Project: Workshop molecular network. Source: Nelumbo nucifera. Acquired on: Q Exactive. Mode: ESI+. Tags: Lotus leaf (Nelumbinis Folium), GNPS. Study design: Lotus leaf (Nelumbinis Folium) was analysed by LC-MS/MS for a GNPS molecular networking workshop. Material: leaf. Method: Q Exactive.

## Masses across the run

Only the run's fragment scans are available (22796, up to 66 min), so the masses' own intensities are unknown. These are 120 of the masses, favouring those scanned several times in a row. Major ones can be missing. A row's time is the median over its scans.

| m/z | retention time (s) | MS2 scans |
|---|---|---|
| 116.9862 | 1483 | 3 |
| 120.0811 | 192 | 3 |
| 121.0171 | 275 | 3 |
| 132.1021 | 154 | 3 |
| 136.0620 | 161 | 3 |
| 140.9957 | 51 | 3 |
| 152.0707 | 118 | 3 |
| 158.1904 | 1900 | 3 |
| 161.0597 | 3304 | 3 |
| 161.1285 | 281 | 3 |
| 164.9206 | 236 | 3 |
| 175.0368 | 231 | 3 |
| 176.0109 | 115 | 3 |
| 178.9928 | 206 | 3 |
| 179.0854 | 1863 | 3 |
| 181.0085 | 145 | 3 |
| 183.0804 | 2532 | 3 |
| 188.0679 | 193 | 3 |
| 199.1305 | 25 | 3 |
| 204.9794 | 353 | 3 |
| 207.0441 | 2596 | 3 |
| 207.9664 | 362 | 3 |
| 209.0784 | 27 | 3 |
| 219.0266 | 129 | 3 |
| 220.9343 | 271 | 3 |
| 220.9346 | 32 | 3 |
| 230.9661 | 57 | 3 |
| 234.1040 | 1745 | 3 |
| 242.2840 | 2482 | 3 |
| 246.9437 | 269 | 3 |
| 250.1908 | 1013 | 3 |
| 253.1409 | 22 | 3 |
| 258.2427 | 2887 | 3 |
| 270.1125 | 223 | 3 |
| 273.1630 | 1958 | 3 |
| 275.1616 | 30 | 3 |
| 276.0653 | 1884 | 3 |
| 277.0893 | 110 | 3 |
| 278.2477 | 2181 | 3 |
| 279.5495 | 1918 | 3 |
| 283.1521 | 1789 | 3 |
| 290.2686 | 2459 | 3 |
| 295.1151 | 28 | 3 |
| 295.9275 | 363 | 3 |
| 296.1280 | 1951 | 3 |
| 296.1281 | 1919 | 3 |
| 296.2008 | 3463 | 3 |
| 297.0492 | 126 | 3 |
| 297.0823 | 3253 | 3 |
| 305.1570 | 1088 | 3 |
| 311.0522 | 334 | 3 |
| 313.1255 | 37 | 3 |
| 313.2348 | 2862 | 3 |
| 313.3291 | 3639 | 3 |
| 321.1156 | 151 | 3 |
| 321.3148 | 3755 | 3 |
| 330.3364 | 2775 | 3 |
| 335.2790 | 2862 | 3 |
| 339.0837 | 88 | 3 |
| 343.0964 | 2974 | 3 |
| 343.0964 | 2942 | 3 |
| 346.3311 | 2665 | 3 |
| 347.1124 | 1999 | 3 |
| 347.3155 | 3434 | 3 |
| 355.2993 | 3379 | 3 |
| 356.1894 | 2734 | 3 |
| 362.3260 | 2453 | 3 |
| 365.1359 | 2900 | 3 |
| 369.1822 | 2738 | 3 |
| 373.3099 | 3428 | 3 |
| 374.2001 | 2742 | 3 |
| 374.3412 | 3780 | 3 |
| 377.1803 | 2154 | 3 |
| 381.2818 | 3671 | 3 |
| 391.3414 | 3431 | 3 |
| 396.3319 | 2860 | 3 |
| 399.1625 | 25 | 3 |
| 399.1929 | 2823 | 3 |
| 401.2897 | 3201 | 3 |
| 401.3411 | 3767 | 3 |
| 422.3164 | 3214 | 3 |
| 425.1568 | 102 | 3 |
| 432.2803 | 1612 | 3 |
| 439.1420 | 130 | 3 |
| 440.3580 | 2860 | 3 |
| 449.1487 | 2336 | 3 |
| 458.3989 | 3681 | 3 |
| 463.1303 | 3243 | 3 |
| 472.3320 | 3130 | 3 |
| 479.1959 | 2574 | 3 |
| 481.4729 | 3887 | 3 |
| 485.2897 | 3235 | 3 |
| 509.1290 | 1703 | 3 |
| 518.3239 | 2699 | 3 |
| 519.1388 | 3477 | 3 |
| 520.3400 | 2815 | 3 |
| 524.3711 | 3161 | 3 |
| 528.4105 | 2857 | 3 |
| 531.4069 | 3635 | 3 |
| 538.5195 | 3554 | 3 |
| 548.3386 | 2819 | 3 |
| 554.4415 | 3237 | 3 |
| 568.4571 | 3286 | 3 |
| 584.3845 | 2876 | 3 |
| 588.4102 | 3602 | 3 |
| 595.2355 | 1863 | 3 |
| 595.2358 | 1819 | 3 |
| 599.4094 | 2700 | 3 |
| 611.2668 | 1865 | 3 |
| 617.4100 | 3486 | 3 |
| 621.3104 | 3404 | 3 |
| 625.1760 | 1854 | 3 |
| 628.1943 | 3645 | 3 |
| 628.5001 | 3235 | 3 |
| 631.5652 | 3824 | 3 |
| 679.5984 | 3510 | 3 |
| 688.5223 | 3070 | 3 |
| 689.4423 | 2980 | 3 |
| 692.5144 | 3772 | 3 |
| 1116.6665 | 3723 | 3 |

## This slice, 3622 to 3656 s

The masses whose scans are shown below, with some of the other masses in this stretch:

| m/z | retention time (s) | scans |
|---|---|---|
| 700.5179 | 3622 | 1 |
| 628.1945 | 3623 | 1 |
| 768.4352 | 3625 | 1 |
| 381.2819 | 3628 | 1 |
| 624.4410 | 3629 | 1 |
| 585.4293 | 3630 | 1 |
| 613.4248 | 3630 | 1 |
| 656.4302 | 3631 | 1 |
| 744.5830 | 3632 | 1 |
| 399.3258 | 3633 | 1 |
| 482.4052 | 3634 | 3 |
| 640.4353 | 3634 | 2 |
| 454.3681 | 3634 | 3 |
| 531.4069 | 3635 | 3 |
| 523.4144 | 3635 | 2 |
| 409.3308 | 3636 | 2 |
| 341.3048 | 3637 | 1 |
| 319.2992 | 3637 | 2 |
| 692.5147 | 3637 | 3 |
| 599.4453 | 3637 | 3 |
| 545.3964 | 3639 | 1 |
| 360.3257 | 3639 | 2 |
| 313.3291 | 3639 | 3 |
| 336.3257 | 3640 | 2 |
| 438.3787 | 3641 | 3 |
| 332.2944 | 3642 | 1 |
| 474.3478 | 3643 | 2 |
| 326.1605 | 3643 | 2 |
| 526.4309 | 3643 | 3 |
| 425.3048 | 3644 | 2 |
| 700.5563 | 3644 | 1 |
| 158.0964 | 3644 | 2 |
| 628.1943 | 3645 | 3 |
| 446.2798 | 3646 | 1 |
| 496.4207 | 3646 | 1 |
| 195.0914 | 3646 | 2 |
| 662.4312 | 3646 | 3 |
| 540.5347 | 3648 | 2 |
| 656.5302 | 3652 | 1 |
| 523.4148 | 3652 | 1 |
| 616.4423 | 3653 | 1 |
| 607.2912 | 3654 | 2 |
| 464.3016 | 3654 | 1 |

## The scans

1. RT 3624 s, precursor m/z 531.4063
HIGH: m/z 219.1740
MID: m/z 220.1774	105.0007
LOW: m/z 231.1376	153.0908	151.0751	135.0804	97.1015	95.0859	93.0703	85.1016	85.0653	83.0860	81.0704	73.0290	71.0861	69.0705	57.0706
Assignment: Small ions: 85.1016 C6H13+, 85.0653 C5H9O+, 73.0290 C3H5O2+, 71.0861 C5H11+. Tentative formulas, best first: C30H59O5S+, score 0.11.

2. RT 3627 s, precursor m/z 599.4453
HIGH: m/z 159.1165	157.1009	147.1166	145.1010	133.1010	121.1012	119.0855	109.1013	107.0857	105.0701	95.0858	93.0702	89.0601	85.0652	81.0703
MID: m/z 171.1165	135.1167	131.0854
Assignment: Small ions: 171.1165 C13H15+, 159.1165 C12H15+, 157.1009 C12H13+, 147.1166 C11H15+, 145.1010 C11H13+, 135.1167 C10H15+, 133.1010 C10H13+, 131.0854 C10H11+, 121.1012 C9H13+, 119.0855 C9H11+, 109.1013 C8H13+, 107.0857 C8H11+, 105.0701 C8H9+, 95.0858 C7H11+, 93.0702 C7H9+, 89.0601 C4H9O2+, 85.0652 C5H9O+, 81.0703 C6H9+.

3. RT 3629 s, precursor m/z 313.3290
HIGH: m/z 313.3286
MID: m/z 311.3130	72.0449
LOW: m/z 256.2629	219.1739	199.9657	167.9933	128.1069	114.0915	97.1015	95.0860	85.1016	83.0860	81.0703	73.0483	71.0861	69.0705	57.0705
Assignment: Small ions: 97.1015 C7H13+, 95.0860 C7H11+, 85.1016 C6H13+, 83.0860 C6H11+, 81.0703 C6H9+, 72.0449 C3H6NO+, 71.0861 C5H11+.

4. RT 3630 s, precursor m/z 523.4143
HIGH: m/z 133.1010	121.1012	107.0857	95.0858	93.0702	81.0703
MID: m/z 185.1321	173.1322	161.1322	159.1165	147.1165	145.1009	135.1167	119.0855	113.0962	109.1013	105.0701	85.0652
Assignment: The ion is best explained as C35H55O3+.
Peak assignments:
185.1321 C14H17+
173.1322 C13H17+
161.1322 C12H17+
159.1165 C12H15+
147.1165 C11H15+
145.1009 C11H13+
135.1167 C10H15+
133.1010 C10H13+
121.1012 C9H13+
119.0855 C9H11+
113.0962 C7H13O+
109.1013 C8H13+
107.0857 C8H11+
105.0701 C8H9+
95.0858 C7H11+
93.0702 C7H9+
85.0652 C5H9O+
81.0703 C6H9+

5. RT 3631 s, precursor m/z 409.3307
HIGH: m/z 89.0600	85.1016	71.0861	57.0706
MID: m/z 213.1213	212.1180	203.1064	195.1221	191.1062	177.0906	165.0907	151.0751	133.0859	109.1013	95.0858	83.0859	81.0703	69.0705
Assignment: C25H45O4+; most likely C25H44O4 as [M+H]+. No structure assigned.
Peak assignments:
203.1064 C13H15O2+
191.1062 C12H15O2+
177.0906 C11H13O2+
165.0907 C10H13O2+
151.0751 C9H11O2+
109.1013 C8H13+
95.0858 C7H11+
85.1016 C6H13+
83.0859 C6H11+
81.0703 C6H9+
71.0861 C5H11+
69.0705 C5H9+
57.0706 C4H9+

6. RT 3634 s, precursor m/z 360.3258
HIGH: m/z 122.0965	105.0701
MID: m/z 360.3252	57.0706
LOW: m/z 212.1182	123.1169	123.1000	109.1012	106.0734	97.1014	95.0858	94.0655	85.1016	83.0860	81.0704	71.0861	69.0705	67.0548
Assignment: C24H42NO+; most likely C24H41NO as [M+H]+. No structure assigned.
Peak assignments:
360.3252 C24H42NO+ (precursor)
122.0965 C8H12N+
109.1012 C8H13+
105.0701 C8H9+
95.0858 C7H11+
94.0655 C6H8N+
85.1016 C6H13+
83.0860 C6H11+
81.0704 C6H9+
71.0861 C5H11+
69.0705 C5H9+
57.0706 C4H9+

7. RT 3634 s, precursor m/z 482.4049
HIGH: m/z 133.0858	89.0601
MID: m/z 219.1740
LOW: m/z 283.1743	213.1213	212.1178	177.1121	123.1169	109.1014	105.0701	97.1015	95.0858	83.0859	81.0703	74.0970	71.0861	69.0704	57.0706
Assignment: Ion formula probably C25H56NO7+. This spectrum alone may not be enough to confirm it.
Candidates for C25H52O7 [M+NH4]+, with the chance of each:
CCCCCCCCCCCCCOCCOCCOCCOCCOCCOCCO: 20%
something else: 80%
Peak assignments:
219.1740 C15H23O+
123.1169 C9H15+
109.1014 C8H13+
105.0701 C8H9+
97.1015 C7H13+
95.0858 C7H11+
83.0859 C6H11+
81.0703 C6H9+
71.0861 C5H11+
69.0704 C5H9+
57.0706 C4H9+

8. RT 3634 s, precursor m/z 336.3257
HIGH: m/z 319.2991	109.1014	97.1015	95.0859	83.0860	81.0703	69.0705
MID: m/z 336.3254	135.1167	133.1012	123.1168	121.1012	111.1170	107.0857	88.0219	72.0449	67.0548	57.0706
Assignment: C22H42NO+; most likely C22H41NO as [M+H]+. No structure assigned.
Peak assignments:
336.3254 C22H42NO+ (precursor)
319.2991 C22H39O+
135.1167 C10H15+
133.1012 C10H13+
123.1168 C9H15+
121.1012 C9H13+
111.1170 C8H15+
109.1014 C8H13+
107.0857 C8H11+
97.1015 C7H13+
95.0859 C7H11+
83.0860 C6H11+
81.0703 C6H9+
72.0449 C3H6NO+
69.0705 C5H9+
67.0548 C5H7+
57.0706 C4H9+

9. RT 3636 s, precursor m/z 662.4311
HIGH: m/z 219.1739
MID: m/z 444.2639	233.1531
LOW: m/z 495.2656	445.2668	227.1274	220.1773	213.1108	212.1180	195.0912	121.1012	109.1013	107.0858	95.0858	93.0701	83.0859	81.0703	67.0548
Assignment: Ion formula probably C30H64NO14+. This spectrum alone may not be enough to confirm it.
Candidates for C30H60O14 [M+NH4]+, with the chance of each:
C=CCOCCOCCOCCOCCOCCOCCOCCOCCOCCOCCOCCOCCOCCOC: 10%
something else: 90%
Peak assignments:
233.1531 C15H21O2+
227.1274 C12H19O4+
219.1739 C15H23O+
121.1012 C9H13+
109.1013 C8H13+
107.0858 C8H11+
95.0858 C7H11+
93.0701 C7H9+
83.0859 C6H11+
81.0703 C6H9+
67.0548 C5H7+

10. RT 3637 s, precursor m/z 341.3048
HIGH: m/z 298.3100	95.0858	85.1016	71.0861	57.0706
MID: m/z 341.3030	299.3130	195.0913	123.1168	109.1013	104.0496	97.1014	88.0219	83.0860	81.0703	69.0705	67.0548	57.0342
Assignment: Probably MG 18:0, C21H42O4, as [M+H-H2O]+.
Peak assignments:
341.3030 C21H41O3+ (precursor)
123.1168 C9H15+
109.1013 C8H13+
97.1014 C7H13+
95.0858 C7H11+
85.1016 C6H13+
83.0860 C6H11+
81.0703 C6H9+
71.0861 C5H11+
69.0705 C5H9+
67.0548 C5H7+
57.0706 C4H9+
57.0342 C3H5O+

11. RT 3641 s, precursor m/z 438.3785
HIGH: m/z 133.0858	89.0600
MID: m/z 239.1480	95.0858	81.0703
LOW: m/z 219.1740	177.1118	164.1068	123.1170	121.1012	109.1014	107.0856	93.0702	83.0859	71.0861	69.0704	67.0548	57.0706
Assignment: Small ions: 164.1068 C10H14NO+, 133.0858 C6H13O3+, 123.1170 C9H15+, 121.1012 C9H13+, 109.1014 C8H13+, 107.0856 C8H11+, 95.0858 C7H11+, 93.0702 C7H9+, 89.0600 C4H9O2+, 83.0859 C6H11+, 81.0703 C6H9+, 71.0861 C5H11+, 69.0704 C5H9+, 67.0548 C5H7+.

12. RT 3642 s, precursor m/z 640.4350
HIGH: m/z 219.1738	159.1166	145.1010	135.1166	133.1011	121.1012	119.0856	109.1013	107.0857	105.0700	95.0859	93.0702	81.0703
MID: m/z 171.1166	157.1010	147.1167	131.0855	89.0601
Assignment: Ion formula probably C42H58NO4+.
Peak assignments:
219.1738 C15H23O+
171.1166 C13H15+
159.1166 C12H15+
157.1010 C12H13+
147.1167 C11H15+
145.1010 C11H13+
135.1166 C10H15+
133.1011 C10H13+
131.0855 C10H11+
121.1012 C9H13+
119.0856 C9H11+
109.1013 C8H13+
107.0857 C8H11+
105.0700 C8H9+
95.0859 C7H11+
93.0702 C7H9+
81.0703 C6H9+

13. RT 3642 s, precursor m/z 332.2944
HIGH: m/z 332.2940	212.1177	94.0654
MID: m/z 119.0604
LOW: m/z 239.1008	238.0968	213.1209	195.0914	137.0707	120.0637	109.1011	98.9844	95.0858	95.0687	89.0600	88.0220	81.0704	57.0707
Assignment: [M+H]+ of C22H37NO; a weak lead is N-phenylhexadecanamide, CCCCCCCCCCCCCCCC(=O)Nc1ccccc1 or something close to it.

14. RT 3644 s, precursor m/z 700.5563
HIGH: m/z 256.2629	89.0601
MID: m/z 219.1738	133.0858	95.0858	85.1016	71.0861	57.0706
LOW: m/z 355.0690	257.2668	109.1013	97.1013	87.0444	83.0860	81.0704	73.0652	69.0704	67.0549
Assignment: Ion formula probably C36H78NO11+.
Peak assignments:
256.2629 C16H34NO+
219.1738 C15H23O+
133.0858 C6H13O3+
109.1013 C8H13+
97.1013 C7H13+
95.0858 C7H11+
89.0601 C4H9O2+
87.0444 C4H7O2+
85.1016 C6H13+
83.0860 C6H11+
81.0704 C6H9+
73.0652 C4H9O+
71.0861 C5H11+
69.0704 C5H9+
67.0549 C5H7+
57.0706 C4H9+

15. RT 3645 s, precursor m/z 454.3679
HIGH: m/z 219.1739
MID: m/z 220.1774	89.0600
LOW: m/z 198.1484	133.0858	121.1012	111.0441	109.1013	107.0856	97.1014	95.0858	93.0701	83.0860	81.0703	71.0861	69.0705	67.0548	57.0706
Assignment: Ion formula probably C30H48NO2+.
Peak assignments:
219.1739 C15H23O+
109.1013 C8H13+
95.0858 C7H11+
83.0860 C6H11+
81.0703 C6H9+
57.0706 C4H9+

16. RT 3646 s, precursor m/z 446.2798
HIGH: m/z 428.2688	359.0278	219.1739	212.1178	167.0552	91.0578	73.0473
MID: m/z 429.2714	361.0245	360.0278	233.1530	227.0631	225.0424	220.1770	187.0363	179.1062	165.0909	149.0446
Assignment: Neutral losses: H2O to 428.2688. Small ions: 149.0446 C5H9O5+.

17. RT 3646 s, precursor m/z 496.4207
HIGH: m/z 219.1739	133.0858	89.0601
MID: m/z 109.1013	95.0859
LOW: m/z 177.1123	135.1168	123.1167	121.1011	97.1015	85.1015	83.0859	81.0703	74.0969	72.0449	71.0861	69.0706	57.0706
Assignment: Ion formula probably C26H58NO7+. This spectrum alone may not be enough to confirm it.
Candidates for C26H54O7 [M+NH4]+, with the chance of each:
3,6,9,12,15,18-Hexaoxadotriacontan-1-ol, CCCCCCCCCCCCCCOCCOCCOCCOCCOCCOCCO: 21%
CCCCCCCCCCCCC(C)OCCOCCOCCOCCOCCOCCO (in silico): 4%
something else: 75%
Peak assignments:
219.1739 C15H23O+
135.1168 C10H15+
123.1167 C9H15+
121.1011 C9H13+
109.1013 C8H13+
97.1015 C7H13+
95.0859 C7H11+
85.1015 C6H13+
83.0859 C6H11+
81.0703 C6H9+
71.0861 C5H11+
69.0706 C5H9+
57.0706 C4H9+

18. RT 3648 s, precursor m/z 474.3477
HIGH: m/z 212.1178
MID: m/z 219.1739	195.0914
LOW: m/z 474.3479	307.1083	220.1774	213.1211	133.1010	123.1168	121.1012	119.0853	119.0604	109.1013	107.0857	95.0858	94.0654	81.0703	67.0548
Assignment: Small ions: 121.1012 C9H13+, 119.0604 C7H7N2+, 109.1013 C8H13+, 95.0858 C7H11+, 94.0654 C6H8N+, 81.0703 C6H9+. Tentative formulas, best first: C31H44N3O+, score 0.30.

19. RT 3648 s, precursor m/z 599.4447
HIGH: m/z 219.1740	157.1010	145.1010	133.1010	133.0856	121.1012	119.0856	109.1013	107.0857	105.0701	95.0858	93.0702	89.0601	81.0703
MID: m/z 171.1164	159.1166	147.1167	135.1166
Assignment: Small ions: 159.1166 C12H15+, 157.1010 C12H13+, 147.1167 C11H15+, 145.1010 C11H13+, 135.1166 C10H15+, 133.1010 C10H13+, 133.0856 C6H13O3+, 121.1012 C9H13+, 119.0856 C9H11+, 109.1013 C8H13+, 107.0857 C8H11+, 105.0701 C8H9+, 95.0858 C7H11+, 93.0702 C7H9+, 89.0601 C4H9O2+, 81.0703 C6H9+.

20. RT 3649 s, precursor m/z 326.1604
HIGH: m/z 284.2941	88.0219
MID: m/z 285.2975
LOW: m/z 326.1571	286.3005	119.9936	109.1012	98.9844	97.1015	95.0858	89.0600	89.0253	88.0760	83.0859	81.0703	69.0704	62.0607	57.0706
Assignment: C17H28NOS2+; most likely C17H27NOS2 as [M+H]+. No structure assigned. Some main peaks are unassigned, so the spectrum may be mixed.

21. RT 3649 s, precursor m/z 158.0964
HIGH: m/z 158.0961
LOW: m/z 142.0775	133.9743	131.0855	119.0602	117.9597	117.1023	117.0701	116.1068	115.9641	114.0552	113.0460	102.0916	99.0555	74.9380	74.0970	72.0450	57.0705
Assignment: Ion formula probably C11H12N+. This spectrum alone may not be enough to confirm it.

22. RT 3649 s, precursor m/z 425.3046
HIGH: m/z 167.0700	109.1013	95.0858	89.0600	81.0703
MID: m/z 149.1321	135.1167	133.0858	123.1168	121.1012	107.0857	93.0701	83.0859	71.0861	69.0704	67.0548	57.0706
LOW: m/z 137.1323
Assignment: Ion formula probably C28H41O3+.
Peak assignments:
167.0700 C9H11O3+
149.1321 C11H17+
137.1323 C10H17+
135.1167 C10H15+
123.1168 C9H15+
121.1012 C9H13+
109.1013 C8H13+
107.0857 C8H11+
95.0858 C7H11+
93.0701 C7H9+
83.0859 C6H11+
81.0703 C6H9+
71.0861 C5H11+
69.0704 C5H9+
67.0548 C5H7+
57.0706 C4H9+

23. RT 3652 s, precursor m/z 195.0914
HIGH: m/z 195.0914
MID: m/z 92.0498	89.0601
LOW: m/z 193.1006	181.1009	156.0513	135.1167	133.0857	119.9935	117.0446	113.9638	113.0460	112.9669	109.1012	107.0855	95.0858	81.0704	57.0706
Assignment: Ion formula probably C13H11N2+. May be an in-source fragment.

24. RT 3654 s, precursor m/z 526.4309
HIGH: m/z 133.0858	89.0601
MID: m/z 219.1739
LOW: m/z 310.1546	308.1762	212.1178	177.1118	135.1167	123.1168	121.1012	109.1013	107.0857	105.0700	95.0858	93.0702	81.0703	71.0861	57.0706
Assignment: Ion formula probably C27H60NO8+. This spectrum alone may not be enough to confirm it.
Candidates for C27H56O8 [M+NH4]+, with the chance of each:
CCCCCCCCCCCCCOCCOCCOCCOCCOCCOCCOCCO: 26%
CC(C)CCCCCCCCCCOCCOCCOCCOCCOCCOCCOCCO: 6%
something else: 68%
Peak assignments:
219.1739 C15H23O+
135.1167 C10H15+
123.1168 C9H15+
121.1012 C9H13+
109.1013 C8H13+
107.0857 C8H11+
105.0700 C8H9+
95.0858 C7H11+
93.0702 C7H9+
81.0703 C6H9+
71.0861 C5H11+
57.0706 C4H9+

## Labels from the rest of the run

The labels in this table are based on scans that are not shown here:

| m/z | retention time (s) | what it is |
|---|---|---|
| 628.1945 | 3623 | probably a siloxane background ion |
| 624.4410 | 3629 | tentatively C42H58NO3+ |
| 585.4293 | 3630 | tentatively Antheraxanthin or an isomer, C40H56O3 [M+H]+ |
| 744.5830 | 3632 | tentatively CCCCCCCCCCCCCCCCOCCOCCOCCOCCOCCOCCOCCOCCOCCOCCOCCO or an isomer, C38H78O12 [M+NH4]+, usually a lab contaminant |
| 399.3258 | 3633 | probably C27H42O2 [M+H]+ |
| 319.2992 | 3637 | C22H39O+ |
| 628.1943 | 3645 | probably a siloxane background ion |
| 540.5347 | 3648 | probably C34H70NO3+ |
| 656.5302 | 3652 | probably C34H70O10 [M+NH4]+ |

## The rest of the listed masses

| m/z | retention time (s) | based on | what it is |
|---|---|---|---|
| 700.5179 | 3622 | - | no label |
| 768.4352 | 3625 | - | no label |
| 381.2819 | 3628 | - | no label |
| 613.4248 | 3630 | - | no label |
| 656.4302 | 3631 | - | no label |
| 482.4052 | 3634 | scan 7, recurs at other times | tentatively C25H56NO7+ (perhaps background, or a peak's tail) |
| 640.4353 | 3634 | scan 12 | tentatively C42H58NO4+ |
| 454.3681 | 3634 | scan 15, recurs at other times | tentatively C30H48NO2+ (perhaps background, or a peak's tail) |
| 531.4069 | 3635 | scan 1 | no label |
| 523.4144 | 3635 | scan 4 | C35H55O3+ |
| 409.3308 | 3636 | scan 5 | probably C25H44O4 [M+H]+ |
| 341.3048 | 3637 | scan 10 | likely MG 18:0, C21H42O4 [M+H-H2O]+ |
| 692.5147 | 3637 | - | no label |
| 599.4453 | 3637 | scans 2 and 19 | no label |
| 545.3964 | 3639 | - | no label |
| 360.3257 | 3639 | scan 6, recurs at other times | probably C24H41NO [M+H]+ (perhaps background, or a peak's tail) |
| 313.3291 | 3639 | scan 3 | no label |
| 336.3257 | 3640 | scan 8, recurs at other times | probably C22H41NO [M+H]+ (perhaps background, or a peak's tail) |
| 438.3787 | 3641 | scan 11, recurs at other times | no label (perhaps background, or a peak's tail) |
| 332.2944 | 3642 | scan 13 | tentatively N-phenylhexadecanamide or an isomer, C22H37NO [M+H]+, usually a lab contaminant |
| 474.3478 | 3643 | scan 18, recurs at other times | no label (perhaps background, or a peak's tail) |
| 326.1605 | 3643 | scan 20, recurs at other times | probably C17H27NOS2 [M+H]+ (the spectrum may be mixed) (perhaps background, or a peak's tail) |
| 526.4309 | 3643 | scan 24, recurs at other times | tentatively C27H60NO8+ (perhaps background, or a peak's tail) |
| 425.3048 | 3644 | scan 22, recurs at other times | tentatively C28H41O3+ (perhaps background, or a peak's tail) |
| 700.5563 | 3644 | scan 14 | tentatively C36H78NO11+ |
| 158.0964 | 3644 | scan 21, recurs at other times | tentatively C11H12N+ (perhaps background, or a peak's tail) |
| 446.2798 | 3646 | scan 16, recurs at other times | no label (perhaps background, or a peak's tail) |
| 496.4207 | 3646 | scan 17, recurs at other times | tentatively C26H58NO7+ (perhaps background, or a peak's tail) |
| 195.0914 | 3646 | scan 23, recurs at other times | tentatively C13H11N2+ (perhaps background, or a peak's tail) |
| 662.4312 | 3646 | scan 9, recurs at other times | tentatively C30H64NO14+ (perhaps background, or a peak's tail) |
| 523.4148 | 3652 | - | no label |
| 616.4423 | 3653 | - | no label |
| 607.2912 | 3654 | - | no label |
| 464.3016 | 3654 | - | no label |